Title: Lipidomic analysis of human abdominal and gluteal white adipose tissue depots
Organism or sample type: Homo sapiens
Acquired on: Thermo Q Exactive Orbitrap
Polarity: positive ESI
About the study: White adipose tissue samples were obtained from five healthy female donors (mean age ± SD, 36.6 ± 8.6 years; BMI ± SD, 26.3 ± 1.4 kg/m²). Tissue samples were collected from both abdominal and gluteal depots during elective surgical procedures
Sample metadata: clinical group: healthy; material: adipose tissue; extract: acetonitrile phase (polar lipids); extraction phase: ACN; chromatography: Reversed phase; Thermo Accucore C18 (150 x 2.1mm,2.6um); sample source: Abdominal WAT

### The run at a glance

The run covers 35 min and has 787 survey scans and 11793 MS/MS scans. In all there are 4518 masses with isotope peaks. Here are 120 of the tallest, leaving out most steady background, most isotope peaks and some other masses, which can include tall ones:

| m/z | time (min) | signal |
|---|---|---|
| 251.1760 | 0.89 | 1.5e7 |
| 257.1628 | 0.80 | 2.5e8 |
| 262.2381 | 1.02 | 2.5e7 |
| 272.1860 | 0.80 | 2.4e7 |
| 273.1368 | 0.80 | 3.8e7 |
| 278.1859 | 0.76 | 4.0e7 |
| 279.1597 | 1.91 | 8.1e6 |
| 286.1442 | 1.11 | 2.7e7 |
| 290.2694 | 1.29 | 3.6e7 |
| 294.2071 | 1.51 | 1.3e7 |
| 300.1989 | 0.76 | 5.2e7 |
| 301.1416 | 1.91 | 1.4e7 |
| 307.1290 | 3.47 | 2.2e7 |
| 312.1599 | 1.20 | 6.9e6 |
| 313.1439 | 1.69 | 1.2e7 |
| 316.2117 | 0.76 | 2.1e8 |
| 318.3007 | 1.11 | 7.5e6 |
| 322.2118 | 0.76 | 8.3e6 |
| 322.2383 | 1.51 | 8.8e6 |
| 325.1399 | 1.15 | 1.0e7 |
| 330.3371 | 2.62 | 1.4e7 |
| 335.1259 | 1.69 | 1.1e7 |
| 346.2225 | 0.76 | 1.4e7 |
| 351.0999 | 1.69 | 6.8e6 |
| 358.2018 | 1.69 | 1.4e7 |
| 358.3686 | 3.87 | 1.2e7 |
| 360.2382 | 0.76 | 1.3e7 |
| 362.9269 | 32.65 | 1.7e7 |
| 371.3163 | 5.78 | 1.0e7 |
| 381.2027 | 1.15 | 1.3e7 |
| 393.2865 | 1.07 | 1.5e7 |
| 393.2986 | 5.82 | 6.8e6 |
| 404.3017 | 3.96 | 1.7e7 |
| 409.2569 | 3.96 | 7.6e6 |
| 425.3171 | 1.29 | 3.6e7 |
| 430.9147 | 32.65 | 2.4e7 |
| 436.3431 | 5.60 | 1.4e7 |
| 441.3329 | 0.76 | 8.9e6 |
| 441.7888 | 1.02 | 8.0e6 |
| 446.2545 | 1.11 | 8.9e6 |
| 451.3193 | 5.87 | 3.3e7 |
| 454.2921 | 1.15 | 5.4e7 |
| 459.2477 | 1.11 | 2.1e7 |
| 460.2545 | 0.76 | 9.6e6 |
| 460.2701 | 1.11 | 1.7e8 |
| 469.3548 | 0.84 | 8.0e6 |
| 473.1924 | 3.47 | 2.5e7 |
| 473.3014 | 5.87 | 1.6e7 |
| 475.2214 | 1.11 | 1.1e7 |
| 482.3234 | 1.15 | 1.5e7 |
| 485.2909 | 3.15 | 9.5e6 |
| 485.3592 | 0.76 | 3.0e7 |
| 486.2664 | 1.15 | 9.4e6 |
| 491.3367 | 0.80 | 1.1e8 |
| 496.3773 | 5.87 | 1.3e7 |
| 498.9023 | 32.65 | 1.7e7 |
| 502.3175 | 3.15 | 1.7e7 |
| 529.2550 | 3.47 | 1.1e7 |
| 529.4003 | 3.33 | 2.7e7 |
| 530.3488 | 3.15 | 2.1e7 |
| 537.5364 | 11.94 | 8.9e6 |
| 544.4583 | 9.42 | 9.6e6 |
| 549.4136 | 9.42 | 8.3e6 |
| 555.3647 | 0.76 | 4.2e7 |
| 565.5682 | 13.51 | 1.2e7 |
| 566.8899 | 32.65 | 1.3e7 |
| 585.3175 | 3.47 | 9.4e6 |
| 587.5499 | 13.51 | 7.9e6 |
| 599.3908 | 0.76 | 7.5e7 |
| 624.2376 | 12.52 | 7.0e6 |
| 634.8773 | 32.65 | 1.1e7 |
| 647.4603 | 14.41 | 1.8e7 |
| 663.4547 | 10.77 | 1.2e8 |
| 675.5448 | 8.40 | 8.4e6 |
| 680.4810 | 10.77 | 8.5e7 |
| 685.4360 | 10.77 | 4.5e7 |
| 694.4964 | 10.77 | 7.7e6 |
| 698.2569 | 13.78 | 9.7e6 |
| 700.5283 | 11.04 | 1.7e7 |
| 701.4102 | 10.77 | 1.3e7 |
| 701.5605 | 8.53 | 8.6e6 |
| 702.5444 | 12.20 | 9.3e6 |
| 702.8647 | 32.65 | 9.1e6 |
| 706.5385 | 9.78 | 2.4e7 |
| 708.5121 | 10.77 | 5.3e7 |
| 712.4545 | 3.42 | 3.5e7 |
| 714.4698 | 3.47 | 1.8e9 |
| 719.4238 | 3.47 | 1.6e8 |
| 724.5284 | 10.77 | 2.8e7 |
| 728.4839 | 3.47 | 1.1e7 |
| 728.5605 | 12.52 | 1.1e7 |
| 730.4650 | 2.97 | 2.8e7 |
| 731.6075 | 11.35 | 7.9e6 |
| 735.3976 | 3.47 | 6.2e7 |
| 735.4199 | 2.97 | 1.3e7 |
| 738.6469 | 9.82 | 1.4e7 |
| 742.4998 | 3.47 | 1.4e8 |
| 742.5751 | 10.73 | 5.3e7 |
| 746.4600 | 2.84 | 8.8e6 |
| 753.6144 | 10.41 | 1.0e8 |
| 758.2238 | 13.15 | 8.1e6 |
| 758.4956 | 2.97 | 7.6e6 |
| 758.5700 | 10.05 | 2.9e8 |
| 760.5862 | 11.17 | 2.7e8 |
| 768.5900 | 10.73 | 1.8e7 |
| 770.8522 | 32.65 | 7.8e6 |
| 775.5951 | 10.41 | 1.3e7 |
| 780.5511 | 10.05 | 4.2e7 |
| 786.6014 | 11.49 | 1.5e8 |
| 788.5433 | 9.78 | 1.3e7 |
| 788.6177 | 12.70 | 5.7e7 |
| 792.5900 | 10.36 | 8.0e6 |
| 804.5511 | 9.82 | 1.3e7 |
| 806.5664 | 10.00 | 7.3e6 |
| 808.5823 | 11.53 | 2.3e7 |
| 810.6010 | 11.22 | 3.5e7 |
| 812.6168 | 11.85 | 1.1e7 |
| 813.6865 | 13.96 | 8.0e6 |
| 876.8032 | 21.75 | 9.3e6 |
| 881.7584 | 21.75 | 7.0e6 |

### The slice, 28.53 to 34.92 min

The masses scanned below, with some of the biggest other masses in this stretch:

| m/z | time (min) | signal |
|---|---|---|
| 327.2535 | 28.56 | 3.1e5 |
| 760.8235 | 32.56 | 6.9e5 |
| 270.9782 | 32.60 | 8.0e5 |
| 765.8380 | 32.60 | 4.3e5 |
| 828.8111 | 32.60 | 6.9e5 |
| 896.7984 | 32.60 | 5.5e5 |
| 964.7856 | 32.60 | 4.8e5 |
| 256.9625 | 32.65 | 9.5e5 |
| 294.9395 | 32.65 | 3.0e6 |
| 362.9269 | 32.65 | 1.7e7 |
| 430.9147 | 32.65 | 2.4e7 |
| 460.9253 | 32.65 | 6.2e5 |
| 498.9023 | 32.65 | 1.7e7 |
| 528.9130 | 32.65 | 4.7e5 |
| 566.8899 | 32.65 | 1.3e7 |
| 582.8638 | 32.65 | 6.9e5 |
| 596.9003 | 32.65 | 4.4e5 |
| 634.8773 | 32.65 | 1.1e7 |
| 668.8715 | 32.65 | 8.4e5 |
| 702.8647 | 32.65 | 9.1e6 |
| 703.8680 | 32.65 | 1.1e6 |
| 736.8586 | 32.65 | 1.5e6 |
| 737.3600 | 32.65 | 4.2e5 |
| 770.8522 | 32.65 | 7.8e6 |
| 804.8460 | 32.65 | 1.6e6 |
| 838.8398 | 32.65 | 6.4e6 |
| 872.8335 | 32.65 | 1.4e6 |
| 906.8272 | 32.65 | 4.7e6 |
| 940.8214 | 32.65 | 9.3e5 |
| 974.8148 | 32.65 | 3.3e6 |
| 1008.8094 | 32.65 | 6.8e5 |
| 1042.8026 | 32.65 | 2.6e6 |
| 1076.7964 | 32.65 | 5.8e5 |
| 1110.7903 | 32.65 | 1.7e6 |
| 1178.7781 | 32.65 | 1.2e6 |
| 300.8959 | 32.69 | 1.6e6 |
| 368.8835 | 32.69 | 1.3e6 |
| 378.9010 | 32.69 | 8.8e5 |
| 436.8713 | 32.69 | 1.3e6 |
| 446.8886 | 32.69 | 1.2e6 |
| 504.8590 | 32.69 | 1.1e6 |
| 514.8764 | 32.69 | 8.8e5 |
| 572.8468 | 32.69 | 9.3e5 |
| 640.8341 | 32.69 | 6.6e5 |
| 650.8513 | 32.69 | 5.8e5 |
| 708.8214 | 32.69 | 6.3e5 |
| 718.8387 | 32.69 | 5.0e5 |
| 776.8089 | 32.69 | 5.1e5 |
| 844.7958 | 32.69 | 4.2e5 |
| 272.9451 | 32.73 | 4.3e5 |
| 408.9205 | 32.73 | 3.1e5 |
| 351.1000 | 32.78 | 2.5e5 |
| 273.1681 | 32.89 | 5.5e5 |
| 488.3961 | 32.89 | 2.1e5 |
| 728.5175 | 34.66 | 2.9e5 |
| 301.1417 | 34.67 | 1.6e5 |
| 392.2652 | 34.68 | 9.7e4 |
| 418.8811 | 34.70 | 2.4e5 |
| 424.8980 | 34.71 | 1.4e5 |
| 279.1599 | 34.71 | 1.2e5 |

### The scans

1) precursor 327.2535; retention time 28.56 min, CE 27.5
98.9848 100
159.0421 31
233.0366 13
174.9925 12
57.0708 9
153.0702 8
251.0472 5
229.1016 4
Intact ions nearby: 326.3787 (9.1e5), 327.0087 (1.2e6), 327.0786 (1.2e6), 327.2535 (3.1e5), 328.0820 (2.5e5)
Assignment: Ion formula C19H35O4+; adduct and structure open. Possibly formed in the source. Some main peaks are unassigned, so the spectrum may be mixed. The spectrum may be mixed.

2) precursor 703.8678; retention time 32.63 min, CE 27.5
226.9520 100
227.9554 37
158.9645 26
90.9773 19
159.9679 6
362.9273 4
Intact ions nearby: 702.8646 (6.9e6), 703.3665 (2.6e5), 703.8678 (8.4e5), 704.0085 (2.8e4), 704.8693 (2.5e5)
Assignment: Candidate ion formulas, none certain: C15H18BrCl2KNO19+ 0.62. The first would be C15H18BrCl2NO19 as [M+K]+.

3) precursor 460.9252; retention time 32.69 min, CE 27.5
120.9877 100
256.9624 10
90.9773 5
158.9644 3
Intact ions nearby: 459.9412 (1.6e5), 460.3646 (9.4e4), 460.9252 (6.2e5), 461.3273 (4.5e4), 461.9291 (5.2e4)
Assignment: Reads as inorganic or metal-containing ion. Confidence 0.80.

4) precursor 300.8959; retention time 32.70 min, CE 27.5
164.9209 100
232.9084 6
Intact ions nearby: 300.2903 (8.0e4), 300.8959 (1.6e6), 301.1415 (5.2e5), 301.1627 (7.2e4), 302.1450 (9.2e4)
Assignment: Reads as inorganic or metal-containing ion. Confidence 0.80.

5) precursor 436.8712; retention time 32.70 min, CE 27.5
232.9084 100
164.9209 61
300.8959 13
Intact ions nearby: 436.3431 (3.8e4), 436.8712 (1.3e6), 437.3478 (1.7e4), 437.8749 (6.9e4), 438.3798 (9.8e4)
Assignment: Reads as inorganic or metal-containing ion. Confidence 0.80.

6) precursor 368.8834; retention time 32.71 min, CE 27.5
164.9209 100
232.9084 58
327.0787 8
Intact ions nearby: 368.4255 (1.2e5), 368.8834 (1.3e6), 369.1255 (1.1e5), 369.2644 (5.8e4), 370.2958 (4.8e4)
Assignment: Reads as inorganic or metal-containing ion. Confidence 0.80.

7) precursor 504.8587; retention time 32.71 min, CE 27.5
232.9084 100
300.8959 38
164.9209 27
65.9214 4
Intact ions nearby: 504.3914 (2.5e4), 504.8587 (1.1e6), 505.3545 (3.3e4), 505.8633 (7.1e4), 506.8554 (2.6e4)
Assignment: Reads as inorganic or metal-containing ion. Confidence 0.80.

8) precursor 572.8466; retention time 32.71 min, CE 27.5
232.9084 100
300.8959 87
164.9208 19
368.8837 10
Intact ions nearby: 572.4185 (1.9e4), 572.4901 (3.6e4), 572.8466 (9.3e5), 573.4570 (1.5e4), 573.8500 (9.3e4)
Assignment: Reads as inorganic or metal-containing ion. Confidence 0.80.

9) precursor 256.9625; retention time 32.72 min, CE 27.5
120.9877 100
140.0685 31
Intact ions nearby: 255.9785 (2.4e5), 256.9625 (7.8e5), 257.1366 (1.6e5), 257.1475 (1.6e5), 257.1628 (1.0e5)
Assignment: Reads as inorganic or metal-containing ion. Confidence 0.80.

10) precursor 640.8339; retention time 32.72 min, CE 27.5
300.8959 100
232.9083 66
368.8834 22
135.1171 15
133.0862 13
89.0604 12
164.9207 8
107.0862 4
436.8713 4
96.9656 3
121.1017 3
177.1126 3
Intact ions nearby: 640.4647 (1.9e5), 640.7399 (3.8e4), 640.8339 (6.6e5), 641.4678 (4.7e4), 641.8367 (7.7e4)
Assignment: By mass alone: 135.1171 C10H15+, 133.0862 C6H13O3+, 89.0604 C4H9O2+.

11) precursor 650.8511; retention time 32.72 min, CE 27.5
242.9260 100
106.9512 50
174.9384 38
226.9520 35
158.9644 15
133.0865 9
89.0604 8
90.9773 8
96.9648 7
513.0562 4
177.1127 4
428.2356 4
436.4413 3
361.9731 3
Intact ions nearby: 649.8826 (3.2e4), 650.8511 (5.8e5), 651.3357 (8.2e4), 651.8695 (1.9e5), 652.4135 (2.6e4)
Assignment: Reads as inorganic or metal-containing ion. Confidence 0.80.

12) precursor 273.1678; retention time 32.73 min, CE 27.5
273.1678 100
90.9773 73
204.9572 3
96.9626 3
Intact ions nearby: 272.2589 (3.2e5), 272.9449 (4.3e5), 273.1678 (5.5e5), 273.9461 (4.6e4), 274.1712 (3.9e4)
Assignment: Ion formula C12H26NaO5+; adduct and structure open. This ion alone may not settle the call. The spectrum may be mixed.

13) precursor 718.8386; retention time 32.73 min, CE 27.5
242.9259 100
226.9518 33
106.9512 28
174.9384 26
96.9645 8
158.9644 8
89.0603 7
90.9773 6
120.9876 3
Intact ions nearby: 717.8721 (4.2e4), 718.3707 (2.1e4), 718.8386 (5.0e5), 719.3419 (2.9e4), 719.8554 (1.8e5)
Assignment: Reads as salt cluster ion (C10O10F15Na5K+). Confidence 0.52.

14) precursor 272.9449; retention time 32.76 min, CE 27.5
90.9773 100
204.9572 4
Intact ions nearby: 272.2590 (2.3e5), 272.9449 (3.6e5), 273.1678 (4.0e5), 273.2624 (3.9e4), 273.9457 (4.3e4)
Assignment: Reads as inorganic or metal-containing ion. A better scan would help confirm this. Confidence 0.78. The spectrum may be mixed.

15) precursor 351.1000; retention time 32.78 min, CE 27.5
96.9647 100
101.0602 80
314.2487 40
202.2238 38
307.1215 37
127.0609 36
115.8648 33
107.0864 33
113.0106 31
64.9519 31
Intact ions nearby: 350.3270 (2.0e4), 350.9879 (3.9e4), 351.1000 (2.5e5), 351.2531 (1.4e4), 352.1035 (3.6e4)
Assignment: Ion formula C19H20KO4+; adduct and structure open. This ion alone may not settle the call. Some main peaks are unassigned, so the spectrum may be mixed.

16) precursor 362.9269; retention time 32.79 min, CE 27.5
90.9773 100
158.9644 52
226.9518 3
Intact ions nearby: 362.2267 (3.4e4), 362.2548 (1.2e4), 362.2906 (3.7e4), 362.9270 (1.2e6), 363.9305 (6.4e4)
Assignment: Reads as salt cluster ion. Confidence 0.94.

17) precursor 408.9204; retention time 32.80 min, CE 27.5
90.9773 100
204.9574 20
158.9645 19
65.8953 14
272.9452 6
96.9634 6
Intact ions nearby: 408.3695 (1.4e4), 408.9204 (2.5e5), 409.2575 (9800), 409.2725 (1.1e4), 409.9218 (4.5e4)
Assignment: Reads as inorganic or metal-containing ion. Confidence 0.80.

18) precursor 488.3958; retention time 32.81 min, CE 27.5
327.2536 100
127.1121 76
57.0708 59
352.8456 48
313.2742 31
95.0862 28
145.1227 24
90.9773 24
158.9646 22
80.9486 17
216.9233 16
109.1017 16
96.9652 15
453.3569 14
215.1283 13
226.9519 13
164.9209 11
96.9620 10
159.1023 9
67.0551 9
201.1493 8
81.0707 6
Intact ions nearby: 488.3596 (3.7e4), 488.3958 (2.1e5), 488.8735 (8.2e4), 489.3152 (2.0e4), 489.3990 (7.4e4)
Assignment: Best ion formula, uncertain: C27H54NO6+.
Assigned peaks:
  327.2536 = C19H35O4+
  313.2742 = C19H37O3+
  215.1283 = C11H19O4+
  201.1493 = C11H21O3+
  159.1023 = C8H15O3+
  145.1227 = C8H17O2+
  127.1121 = C8H15O+
  109.1017 = C8H13+
  95.0862 = C7H11+
  81.0707 = C6H9+
  67.0551 = C5H7+
  57.0708 = C4H9+

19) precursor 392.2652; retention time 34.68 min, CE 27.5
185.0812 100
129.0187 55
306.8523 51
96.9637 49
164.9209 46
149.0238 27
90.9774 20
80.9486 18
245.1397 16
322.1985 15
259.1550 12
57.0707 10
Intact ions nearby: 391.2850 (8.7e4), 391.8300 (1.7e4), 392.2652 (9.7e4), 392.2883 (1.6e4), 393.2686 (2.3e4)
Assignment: Likely formula C19H34O7 ([M+NH4]+, ion C19H38NO7+). Confidence 0.95.
Assigned peaks:
  259.1550 = C13H23O5+
  245.1397 = C12H21O5+
  185.0812 = C9H13O4+
  149.0238 = C8H5O3+
  129.0187 = C5H5O4+
  57.0707 = C4H9+
Chance of each structure for C19H34O7 [M+NH4]+:
  0.06 tripropyl 2-butoxypropane-1,2,3-tricarboxylate, CCCCOC(CC(=O)OCCC)(CC(=O)OCCC)C(=O)OCCC
  0.04 dibutyl 3-(2-butoxy-2-oxoethyl)-3-hydroxypentanedioate, CCCCOC(=O)CC(O)(CC(=O)OCCCC)CC(=O)OCCCC
  0.04 CCCCCOC(=O)CC(O)(CC(=O)OCCCC)C(=O)OCCCC (in silico)
  0.86 something else

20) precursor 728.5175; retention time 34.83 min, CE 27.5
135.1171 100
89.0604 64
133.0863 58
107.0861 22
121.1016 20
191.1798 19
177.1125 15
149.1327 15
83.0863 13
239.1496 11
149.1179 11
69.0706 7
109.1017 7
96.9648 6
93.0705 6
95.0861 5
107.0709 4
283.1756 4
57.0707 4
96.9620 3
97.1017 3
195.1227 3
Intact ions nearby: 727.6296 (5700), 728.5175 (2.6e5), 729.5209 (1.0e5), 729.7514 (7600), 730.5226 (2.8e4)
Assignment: Best ion formula, uncertain: C36H74NO13+. This spectrum alone may not be enough to confirm it. Confidence 0.81.
Assigned peaks:
  283.1756 = C12H27O7+
  239.1496 = C10H23O6+
  191.1798 = C14H23+
  177.1125 = C8H17O4+
  149.1327 = C11H17+
  149.1179 = C7H17O3+
  135.1171 = C10H15+
  133.0863 = C6H13O3+
  121.1016 = C9H13+
  109.1017 = C8H13+
  107.0861 = C8H11+
  107.0709 = C4H11O3+
  95.0861 = C7H11+
  93.0705 = C7H9+
  89.0604 = C4H9O2+
  83.0863 = C6H11+
  69.0706 = C5H9+
Chance of each structure for C36H70O13 [M+NH4]+:
  0.12 CCCCCCCCCC(=O)OCCOCCOCCOCCOCCOCCOCCOCCOCCOCCOC(=O)CCCCC
  0.08 CCCCC(CC)C(=O)OCCOCCOCCOCCOCCOCCOCCOCCOCCOCCOC(=O)C(CC)CCCC
  0.04 CCCCCCCC(=O)OCCOCCOCCOCCOCCOCCOCCOCCOCCOCCOC(=O)C(CC)CCCC
  0.76 something else

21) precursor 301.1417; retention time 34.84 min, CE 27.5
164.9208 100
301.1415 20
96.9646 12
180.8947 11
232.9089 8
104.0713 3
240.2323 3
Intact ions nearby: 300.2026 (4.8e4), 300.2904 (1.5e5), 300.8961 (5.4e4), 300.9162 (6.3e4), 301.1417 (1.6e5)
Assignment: Best ion formula, uncertain: C16H22NaO4+. This ion alone may not settle the call. Some main peaks are unassigned, so the spectrum may be mixed. The spectrum may be mixed.

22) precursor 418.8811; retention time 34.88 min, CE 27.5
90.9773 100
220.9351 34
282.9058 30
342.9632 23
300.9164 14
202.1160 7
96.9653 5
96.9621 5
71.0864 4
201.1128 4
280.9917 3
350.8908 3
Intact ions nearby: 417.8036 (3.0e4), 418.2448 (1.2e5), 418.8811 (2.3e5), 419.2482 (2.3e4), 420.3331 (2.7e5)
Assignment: Reads as inorganic or metal-containing ion. Confidence 0.80.

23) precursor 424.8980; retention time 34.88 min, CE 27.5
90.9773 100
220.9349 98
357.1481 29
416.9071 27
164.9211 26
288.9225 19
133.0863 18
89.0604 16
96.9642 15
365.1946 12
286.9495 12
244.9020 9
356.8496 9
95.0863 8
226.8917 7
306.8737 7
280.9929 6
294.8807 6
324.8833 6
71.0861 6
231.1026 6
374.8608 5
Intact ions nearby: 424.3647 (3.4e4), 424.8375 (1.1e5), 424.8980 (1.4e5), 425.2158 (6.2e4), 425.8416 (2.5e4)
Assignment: Reads as inorganic or metal-containing ion. Confidence 0.80. The spectrum may be mixed.

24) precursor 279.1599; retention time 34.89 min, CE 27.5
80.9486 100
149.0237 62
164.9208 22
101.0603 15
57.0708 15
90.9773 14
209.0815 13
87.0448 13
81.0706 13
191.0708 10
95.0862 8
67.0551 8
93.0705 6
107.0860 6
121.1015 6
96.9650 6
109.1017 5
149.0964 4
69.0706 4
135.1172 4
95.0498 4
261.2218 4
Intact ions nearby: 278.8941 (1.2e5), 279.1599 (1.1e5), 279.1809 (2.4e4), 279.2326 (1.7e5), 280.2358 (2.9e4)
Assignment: Best ion formula, uncertain: C16H23O4+. The spectrum may be mixed.

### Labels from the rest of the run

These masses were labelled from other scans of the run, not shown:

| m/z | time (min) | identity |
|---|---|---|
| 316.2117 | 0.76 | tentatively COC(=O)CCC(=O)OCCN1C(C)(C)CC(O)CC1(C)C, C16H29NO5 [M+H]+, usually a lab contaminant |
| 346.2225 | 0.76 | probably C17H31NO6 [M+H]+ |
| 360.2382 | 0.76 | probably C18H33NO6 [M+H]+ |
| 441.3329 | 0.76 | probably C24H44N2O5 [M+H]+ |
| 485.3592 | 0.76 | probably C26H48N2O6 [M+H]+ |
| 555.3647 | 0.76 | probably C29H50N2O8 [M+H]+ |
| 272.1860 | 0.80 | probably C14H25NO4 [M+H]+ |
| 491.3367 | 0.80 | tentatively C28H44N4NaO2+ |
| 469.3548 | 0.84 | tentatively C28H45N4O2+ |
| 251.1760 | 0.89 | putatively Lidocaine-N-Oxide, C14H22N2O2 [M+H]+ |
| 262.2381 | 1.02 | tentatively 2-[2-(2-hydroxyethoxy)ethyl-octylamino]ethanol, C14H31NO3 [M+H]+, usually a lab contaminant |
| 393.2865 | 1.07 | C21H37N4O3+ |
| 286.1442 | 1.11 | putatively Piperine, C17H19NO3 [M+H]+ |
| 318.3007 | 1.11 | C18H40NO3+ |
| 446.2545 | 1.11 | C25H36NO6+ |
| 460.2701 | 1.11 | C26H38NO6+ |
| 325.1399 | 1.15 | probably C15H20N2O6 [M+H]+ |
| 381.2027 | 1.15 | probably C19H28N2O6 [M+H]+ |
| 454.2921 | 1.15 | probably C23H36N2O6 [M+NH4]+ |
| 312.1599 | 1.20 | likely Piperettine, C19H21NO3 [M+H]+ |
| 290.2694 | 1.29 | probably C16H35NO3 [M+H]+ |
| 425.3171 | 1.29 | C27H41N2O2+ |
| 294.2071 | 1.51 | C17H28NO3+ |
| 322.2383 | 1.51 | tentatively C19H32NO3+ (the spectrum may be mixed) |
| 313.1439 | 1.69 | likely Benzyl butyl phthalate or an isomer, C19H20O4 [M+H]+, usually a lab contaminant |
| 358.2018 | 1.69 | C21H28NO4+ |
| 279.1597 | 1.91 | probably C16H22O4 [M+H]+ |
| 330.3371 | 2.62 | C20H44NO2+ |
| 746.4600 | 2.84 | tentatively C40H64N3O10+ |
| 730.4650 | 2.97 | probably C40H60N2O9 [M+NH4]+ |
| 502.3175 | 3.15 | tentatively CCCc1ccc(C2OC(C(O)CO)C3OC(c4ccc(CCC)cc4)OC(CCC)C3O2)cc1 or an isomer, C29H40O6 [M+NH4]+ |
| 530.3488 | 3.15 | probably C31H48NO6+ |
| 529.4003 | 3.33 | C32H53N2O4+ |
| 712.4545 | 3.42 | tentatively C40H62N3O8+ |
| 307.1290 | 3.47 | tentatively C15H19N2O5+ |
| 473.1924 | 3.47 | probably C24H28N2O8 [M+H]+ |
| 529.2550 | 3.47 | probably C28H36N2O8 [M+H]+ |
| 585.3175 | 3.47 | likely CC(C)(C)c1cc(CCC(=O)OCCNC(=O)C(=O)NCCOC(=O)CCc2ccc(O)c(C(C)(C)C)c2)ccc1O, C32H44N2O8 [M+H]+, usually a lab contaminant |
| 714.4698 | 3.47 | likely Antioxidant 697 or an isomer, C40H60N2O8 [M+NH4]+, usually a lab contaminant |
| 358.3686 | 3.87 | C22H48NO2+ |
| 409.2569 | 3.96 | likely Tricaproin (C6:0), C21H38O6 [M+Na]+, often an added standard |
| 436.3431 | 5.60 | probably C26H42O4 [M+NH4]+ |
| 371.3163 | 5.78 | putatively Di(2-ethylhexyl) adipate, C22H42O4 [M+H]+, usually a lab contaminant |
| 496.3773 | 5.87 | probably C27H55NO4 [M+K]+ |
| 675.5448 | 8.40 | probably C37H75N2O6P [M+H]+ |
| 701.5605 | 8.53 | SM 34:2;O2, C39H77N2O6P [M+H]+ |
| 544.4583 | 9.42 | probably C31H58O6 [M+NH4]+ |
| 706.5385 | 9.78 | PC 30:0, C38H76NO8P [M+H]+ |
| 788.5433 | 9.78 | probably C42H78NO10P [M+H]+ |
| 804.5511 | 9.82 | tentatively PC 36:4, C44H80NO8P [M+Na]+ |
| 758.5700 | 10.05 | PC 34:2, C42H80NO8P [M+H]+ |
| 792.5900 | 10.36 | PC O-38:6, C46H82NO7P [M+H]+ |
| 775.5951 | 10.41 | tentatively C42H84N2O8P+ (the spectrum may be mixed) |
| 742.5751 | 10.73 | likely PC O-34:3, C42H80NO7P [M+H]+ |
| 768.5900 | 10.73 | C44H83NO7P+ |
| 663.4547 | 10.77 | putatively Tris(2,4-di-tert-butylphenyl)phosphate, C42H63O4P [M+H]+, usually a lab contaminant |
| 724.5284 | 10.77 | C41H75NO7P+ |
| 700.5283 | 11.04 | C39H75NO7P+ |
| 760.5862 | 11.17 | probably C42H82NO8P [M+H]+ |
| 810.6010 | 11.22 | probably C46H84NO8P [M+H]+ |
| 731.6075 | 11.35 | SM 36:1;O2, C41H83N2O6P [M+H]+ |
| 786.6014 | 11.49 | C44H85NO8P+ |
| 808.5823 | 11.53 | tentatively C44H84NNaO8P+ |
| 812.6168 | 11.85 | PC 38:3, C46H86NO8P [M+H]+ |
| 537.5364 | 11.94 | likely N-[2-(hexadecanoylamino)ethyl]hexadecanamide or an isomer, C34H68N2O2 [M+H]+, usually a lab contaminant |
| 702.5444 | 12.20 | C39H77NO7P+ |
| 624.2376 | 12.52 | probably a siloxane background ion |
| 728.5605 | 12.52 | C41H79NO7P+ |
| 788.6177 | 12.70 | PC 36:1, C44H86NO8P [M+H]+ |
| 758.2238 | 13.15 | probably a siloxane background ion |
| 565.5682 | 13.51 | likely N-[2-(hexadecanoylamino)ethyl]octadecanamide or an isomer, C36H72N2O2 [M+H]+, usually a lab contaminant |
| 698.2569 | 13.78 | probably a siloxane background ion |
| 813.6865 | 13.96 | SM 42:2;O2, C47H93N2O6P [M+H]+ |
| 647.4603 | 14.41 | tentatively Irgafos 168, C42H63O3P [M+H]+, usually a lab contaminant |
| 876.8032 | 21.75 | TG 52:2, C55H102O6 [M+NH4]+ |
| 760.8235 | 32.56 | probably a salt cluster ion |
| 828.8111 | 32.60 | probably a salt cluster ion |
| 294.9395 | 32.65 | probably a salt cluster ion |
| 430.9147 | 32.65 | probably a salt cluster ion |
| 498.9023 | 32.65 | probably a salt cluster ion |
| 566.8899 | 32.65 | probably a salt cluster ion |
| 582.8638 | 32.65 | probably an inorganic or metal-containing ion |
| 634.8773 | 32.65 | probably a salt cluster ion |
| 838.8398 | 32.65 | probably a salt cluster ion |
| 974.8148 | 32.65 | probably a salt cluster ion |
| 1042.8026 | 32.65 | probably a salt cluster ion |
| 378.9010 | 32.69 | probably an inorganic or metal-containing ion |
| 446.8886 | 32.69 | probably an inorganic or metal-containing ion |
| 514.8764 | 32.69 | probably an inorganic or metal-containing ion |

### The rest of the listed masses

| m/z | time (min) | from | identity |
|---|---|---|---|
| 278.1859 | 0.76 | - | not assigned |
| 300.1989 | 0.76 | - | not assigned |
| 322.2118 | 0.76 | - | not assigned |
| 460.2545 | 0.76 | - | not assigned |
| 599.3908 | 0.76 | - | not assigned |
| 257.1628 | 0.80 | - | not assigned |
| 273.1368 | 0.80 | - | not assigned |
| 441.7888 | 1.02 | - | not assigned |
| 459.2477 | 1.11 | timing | probably [M+Na]+ of the molecule that gives 454.2921 (C23H36N2O6) |
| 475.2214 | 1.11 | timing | probably [M+K]+ of the molecule that gives 454.2921 (C23H36N2O6) |
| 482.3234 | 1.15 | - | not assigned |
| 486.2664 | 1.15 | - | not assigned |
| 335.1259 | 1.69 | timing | probably [M+Na]+ of the molecule that gives 313.1439 (likely Benzyl butyl phthalate or an isomer), usually a lab contaminant |
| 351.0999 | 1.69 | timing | probably [M+K]+ of the molecule that gives 313.1439 (likely Benzyl butyl phthalate or an isomer), usually a lab contaminant |
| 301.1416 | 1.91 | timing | probably [M+Na]+ of the molecule that gives 279.1597 (C16H22O4) |
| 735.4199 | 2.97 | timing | probably [M+Na]+ of the molecule that gives 730.4650 (C40H60N2O9) |
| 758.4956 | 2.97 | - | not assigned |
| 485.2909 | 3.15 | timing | probably [M+H]+ of the molecule that gives 502.3175 (C29H40O6) |
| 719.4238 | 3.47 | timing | probably [M+Na]+ of the molecule that gives 714.4698 (likely Antioxidant 697 or an isomer), usually a lab contaminant |
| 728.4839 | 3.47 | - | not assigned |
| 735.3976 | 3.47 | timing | probably [M+K]+ of the molecule that gives 714.4698 (likely Antioxidant 697 or an isomer), usually a lab contaminant |
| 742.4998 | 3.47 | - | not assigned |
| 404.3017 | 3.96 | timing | probably [M+NH4]+ of the molecule that gives 409.2569 (likely Tricaproin (C6:0)), often an added standard |
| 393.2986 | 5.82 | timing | probably [M+Na]+ of the molecule that gives 371.3163 (putatively Di(2-ethylhexyl) adipate), usually a lab contaminant |
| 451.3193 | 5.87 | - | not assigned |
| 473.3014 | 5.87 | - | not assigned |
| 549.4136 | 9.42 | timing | probably [M+Na]+ of the molecule that gives 544.4583 (C31H58O6) |
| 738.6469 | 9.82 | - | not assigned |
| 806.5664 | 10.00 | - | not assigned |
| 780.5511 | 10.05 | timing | probably [M+Na]+ of the molecule that gives 758.5700 (PC 34:2) |
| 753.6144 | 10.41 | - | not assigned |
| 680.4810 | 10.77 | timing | probably [M+NH4]+ of the molecule that gives 663.4547 (putatively Tris(2,4-di-tert-butylphenyl)phosphate), usually a lab contaminant |
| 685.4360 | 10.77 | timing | probably [M+Na]+ of the molecule that gives 663.4547 (putatively Tris(2,4-di-tert-butylphenyl)phosphate), usually a lab contaminant |
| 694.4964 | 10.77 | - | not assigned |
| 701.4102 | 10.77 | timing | probably [M+K]+ of the molecule that gives 663.4547 (putatively Tris(2,4-di-tert-butylphenyl)phosphate), usually a lab contaminant |
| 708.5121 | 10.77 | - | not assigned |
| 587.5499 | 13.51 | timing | probably [M+Na]+ of the molecule that gives 565.5682 (likely N-[2-(hexadecanoylamino)ethyl]octadecanamide or an isomer), usually a lab contaminant |
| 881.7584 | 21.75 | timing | probably [M+Na]+ of the molecule that gives 876.8032 (TG 52:2) |
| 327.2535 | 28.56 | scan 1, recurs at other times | probably C19H35O4+ (the spectrum may be mixed) (perhaps background, or a peak's tail) |
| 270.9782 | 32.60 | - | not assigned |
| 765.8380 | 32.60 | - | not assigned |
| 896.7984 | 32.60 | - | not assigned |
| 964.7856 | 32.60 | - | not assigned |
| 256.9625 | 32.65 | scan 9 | probably an inorganic or metal-containing ion |
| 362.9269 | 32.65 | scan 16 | probably a salt cluster ion |
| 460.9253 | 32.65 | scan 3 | probably an inorganic or metal-containing ion |
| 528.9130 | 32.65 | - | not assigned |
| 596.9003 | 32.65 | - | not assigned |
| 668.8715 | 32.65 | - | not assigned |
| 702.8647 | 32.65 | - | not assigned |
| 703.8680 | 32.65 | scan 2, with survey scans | probably an isotope peak of 702.8647 |
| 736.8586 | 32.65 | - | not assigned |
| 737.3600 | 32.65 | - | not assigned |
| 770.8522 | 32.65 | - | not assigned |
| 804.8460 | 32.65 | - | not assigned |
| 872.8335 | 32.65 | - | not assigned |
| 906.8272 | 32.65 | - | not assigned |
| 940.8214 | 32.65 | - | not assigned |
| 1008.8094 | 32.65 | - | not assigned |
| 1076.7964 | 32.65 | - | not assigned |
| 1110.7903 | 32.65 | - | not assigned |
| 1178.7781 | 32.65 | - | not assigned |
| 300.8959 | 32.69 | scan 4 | probably an inorganic or metal-containing ion |
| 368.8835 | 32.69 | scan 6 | probably an inorganic or metal-containing ion |
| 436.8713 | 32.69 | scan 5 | probably an inorganic or metal-containing ion |
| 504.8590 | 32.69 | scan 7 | probably an inorganic or metal-containing ion |
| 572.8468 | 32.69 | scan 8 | probably an inorganic or metal-containing ion |
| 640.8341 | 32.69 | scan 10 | not assigned |
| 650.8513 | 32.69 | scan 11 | probably an inorganic or metal-containing ion |
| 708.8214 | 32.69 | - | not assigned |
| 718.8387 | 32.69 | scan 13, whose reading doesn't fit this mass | not assigned |
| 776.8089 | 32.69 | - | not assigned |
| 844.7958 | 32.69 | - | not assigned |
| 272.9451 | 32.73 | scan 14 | probably an inorganic or metal-containing ion |
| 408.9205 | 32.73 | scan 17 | probably an inorganic or metal-containing ion |
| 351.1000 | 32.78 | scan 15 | probably C19H20KO4+ (the spectrum may be mixed) |
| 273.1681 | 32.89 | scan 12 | probably C12H26NaO5+ (the spectrum may be mixed) |
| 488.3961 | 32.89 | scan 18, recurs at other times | tentatively C27H54NO6+ (perhaps background, or a peak's tail) |
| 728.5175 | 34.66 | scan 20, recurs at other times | tentatively C36H74NO13+ (perhaps background, or a peak's tail) |
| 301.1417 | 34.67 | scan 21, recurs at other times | tentatively C16H22NaO4+ (the spectrum may be mixed) (perhaps background, or a peak's tail) |
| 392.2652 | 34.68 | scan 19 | probably C19H34O7 [M+NH4]+ |
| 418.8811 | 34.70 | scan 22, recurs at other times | probably an inorganic or metal-containing ion (perhaps background, or a peak's tail) |
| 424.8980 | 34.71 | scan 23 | probably an inorganic or metal-containing ion |
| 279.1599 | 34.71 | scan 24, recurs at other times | tentatively C16H23O4+ (the spectrum may be mixed) (perhaps background, or a peak's tail) |

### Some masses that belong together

- At 1.15 min, 3 masses probably come from one molecule, C23H36N2O6: 454.2921 [M+NH4]+, 459.2477 [M+Na]+ and 475.2214 [M+K]+.
- At 1.69 min, 3 masses probably come from one molecule, likely Benzyl butyl phthalate or an isomer (C19H20O4), usually a lab contaminant: 313.1439 [M+H]+, 335.1259 [M+Na]+ and 351.0999 [M+K]+.
- At 1.91 min, 2 masses probably come from one molecule, C16H22O4: 279.1597 [M+H]+ and 301.1416 [M+Na]+.
- At 2.97 min, 2 masses probably come from one molecule, C40H60N2O9: 730.4650 [M+NH4]+ and 735.4199 [M+Na]+.
- At 3.15 min, 2 masses probably come from one molecule, tentatively CCCc1ccc(C2OC(C(O)CO)C3OC(c4ccc(CCC)cc4)OC(CCC)C3O2)cc1 or an isomer (C29H40O6): 502.3175 [M+NH4]+ and 485.2909 [M+H]+.
- At 3.47 min, 3 masses probably come from one molecule, likely Antioxidant 697 or an isomer (C40H60N2O8), usually a lab contaminant: 714.4698 [M+NH4]+, 719.4238 [M+Na]+ and 735.3976 [M+K]+.
- At 3.96 min, 2 masses probably come from one molecule, likely Tricaproin (C6:0) (C21H38O6), often an added standard: 409.2569 [M+Na]+ and 404.3017 [M+NH4]+.
- At 5.78 min, 2 masses probably come from one molecule, putatively Di(2-ethylhexyl) adipate (C22H42O4), usually a lab contaminant: 371.3163 [M+H]+ and 393.2986 [M+Na]+.
- At 9.42 min, 2 masses probably come from one molecule, C31H58O6: 544.4583 [M+NH4]+ and 549.4136 [M+Na]+.
- At 10.05 min, 2 masses probably come from one molecule, PC 34:2 (C42H80NO8P): 758.5700 [M+H]+ and 780.5511 [M+Na]+.
- At 10.77 min, 4 masses probably come from one molecule, putatively Tris(2,4-di-tert-butylphenyl)phosphate (C42H63O4P), usually a lab contaminant: 663.4547 [M+H]+, 685.4360 [M+Na]+, 680.4810 [M+NH4]+ and 701.4102 [M+K]+.
- At 13.51 min, 2 masses probably come from one molecule, likely N-[2-(hexadecanoylamino)ethyl]octadecanamide or an isomer (C36H72N2O2), usually a lab contaminant: 565.5682 [M+H]+ and 587.5499 [M+Na]+.
- At 21.75 min, 2 masses probably come from one molecule, TG 52:2 (C55H102O6): 876.8032 [M+NH4]+ and 881.7584 [M+Na]+.